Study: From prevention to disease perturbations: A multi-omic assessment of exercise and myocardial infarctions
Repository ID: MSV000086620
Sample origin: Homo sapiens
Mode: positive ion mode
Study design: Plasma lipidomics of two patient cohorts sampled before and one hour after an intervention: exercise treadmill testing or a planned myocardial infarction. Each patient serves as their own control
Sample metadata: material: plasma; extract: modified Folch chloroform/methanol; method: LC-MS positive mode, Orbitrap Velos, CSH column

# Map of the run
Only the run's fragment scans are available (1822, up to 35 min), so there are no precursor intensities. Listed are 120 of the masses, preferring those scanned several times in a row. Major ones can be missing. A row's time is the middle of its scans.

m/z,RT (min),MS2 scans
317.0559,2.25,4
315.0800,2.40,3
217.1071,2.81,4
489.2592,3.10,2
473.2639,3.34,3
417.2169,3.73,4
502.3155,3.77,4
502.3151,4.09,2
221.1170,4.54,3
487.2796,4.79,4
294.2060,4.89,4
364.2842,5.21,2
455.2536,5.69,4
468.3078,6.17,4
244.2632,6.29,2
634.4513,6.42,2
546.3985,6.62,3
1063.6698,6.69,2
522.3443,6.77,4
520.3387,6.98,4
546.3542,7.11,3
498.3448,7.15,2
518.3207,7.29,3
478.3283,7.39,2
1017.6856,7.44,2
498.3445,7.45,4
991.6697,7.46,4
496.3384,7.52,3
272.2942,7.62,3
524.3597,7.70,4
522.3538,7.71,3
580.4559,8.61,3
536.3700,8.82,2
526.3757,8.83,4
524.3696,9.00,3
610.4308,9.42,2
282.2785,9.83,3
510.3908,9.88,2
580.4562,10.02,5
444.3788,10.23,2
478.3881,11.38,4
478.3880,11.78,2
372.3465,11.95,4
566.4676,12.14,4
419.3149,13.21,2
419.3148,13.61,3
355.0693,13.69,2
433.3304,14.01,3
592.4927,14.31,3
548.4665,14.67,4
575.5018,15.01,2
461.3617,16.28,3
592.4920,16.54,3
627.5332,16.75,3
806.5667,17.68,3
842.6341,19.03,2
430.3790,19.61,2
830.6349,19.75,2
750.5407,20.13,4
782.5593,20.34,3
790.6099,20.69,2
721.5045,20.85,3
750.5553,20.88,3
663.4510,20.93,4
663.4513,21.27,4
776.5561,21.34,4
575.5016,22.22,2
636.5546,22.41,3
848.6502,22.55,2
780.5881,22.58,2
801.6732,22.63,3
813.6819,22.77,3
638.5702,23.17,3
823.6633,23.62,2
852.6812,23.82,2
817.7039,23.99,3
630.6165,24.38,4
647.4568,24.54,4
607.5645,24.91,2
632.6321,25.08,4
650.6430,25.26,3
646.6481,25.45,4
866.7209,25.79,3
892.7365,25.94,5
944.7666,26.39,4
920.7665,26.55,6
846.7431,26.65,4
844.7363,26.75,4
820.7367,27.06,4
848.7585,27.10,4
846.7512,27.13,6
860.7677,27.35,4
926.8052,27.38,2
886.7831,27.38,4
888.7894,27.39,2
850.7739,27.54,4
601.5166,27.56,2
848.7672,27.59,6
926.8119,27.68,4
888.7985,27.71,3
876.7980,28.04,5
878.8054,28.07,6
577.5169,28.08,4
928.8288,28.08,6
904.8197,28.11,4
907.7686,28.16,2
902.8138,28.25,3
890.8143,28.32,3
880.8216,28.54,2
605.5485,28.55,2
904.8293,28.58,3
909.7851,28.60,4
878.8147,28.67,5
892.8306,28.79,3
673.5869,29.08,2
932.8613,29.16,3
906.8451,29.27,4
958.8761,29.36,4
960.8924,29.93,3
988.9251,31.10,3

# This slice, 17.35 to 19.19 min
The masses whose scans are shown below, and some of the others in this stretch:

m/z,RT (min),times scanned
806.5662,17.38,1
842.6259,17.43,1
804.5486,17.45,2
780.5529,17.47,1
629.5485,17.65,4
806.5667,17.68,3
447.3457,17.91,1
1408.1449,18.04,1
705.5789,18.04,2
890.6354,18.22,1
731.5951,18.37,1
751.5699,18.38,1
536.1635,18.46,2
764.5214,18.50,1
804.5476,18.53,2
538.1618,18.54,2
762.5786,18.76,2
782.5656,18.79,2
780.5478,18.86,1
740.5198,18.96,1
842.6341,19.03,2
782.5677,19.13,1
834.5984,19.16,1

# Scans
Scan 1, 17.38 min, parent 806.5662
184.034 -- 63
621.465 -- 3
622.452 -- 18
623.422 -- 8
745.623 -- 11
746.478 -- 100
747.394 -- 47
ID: Ion formula probably C46H81NO8P+. A better scan would help confirm this. Much of the strong signal is not assigned to this ion.

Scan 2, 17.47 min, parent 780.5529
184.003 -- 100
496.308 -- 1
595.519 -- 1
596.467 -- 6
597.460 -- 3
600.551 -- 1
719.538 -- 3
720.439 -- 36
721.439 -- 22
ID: Tentatively the lipid PC 36:5 (C44H78NO8P, [M+H]+). A better scan would help confirm this.
Annotated peaks:
596.467 C38H62NO4+

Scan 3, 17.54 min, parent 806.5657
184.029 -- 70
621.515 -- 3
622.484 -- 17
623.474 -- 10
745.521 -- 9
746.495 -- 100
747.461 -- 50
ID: Ion formula probably C46H81NO8P+. A better scan would help confirm this.

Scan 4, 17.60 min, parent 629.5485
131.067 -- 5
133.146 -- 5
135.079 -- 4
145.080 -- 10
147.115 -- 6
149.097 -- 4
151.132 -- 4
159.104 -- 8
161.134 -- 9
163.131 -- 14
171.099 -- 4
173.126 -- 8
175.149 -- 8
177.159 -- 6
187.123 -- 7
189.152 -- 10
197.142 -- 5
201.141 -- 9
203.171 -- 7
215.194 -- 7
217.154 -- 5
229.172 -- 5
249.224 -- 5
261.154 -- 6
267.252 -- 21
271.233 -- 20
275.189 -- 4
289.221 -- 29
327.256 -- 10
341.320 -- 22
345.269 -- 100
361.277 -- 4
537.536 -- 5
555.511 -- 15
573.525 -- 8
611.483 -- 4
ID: Ion formula probably C41H73O4+. Much of the strong signal is not assigned to this ion.

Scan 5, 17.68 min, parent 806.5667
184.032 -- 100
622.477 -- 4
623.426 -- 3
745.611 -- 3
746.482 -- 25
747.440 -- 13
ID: Ion formula probably C46H81NO8P+. A better scan would help confirm this.

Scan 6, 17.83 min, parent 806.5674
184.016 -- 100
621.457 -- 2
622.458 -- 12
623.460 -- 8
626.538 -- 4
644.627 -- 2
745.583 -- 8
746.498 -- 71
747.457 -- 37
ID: Ion formula probably C46H81NO8P+.
Annotated peaks:
184.016 C7H7NO3P+
622.458 C36H65NO5P+ (loss of C10H16O3)

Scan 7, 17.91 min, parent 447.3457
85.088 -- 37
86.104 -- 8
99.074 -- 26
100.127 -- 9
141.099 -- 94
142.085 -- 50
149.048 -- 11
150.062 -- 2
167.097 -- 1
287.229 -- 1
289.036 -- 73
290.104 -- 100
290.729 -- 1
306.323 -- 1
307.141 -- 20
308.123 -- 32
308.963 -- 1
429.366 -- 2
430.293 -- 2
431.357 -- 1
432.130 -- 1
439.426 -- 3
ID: Ion formula probably C28H47O4+. A better scan would help confirm this. Much of the strong signal is not assigned to this ion.

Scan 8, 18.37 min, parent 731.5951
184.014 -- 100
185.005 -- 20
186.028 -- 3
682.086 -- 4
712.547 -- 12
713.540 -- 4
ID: Tentatively the lipid SM 36:2;O2 (C41H81N2O6P, [M+H]+). The selected precursor is its M+2 isotope peak.

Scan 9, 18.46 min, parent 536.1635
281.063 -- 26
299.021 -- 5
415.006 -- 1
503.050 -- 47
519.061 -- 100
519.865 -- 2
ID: Reads as siloxane background ion. A better scan would help confirm this.

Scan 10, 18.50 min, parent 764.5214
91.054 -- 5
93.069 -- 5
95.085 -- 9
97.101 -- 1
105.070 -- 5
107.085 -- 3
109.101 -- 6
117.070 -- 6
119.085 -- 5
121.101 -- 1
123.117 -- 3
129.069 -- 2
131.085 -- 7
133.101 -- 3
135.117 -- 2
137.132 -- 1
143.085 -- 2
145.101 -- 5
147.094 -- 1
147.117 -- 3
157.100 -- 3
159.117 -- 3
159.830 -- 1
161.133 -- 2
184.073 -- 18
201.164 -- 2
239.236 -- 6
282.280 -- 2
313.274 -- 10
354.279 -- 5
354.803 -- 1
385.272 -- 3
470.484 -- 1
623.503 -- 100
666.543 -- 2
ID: The ion is C43H75NO8P+. Class: Glycerophospholipids.
Annotated peaks:
91.054 C7H7+
93.069 C7H9+
95.085 C7H11+
105.070 C8H9+
109.101 C8H13+
117.070 C9H9+
119.085 C9H11+
131.085 C10H11+
145.101 C11H13+
184.073 C5H15NO4P+
239.236 C16H31O+
313.274 C19H37O3+
354.279 C24H36NO+
623.503 C41H67O4+ (loss of C2H8NO4P)

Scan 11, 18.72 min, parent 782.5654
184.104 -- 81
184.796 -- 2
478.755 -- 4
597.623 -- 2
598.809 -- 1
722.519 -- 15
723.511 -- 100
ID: Ion formula probably C44H81NO8P+. A better scan would help confirm this. Much of the strong signal is not assigned to this ion.

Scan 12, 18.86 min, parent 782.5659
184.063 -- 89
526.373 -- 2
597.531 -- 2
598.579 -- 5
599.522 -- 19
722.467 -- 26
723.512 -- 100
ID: Ion formula probably C44H81NO8P+. Much of the strong signal is not assigned to this ion.

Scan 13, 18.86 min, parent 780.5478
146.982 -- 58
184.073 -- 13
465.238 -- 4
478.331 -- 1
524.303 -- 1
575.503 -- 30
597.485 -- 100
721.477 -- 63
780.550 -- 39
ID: Ion C42H80NNaO8P+, likely [M+Na]+ of C42H80NO8P; structure open. Class: Glycerophospholipids.
Annotated peaks:
146.982 C2H5NaO4P+
465.238 C23H39NaO6P+
721.477 C39H71NaO8P+ (loss of C3H9N)
780.550 C42H80NNaO8P+ (precursor)

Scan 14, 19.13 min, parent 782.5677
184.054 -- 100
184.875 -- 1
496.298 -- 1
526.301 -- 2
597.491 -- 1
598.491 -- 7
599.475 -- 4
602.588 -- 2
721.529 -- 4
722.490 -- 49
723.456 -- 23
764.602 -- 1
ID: The ion is C44H81NO8P+.

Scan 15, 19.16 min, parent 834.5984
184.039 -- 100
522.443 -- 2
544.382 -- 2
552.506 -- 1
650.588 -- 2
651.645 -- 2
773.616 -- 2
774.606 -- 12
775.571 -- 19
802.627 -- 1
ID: Ion formula probably C48H85NO8P+.
Annotated peaks:
184.039 C11H6NO2+

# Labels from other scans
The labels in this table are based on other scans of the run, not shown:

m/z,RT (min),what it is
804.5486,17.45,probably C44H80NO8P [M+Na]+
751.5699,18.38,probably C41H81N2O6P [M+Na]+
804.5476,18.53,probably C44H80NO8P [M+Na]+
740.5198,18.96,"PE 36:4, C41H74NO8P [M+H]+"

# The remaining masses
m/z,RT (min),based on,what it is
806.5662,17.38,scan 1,tentatively C46H81NO8P+ (the spectrum may be mixed)
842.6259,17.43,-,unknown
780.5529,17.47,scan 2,"tentatively PC 36:5, C44H78NO8P [M+H]+"
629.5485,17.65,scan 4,tentatively C41H73O4+ (the spectrum may be mixed)
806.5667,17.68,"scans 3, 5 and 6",tentatively C46H81NO8P+
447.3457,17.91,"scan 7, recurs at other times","tentatively C28H47O4+ (the spectrum may be mixed) (perhaps background, or a peak's tail)"
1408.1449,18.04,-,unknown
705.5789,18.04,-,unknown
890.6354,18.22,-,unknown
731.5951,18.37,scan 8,perhaps an isotope peak of C41H82N2O6P+
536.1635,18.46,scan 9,probably a siloxane background ion
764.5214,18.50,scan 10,C43H75NO8P+
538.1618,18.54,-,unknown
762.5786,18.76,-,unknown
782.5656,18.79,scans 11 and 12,tentatively C44H81NO8P+ (the spectrum may be mixed)
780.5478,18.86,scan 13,probably C42H80NO8P [M+Na]+
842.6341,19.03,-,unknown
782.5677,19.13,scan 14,probably C44H81NO8P+
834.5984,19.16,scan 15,tentatively C48H85NO8P+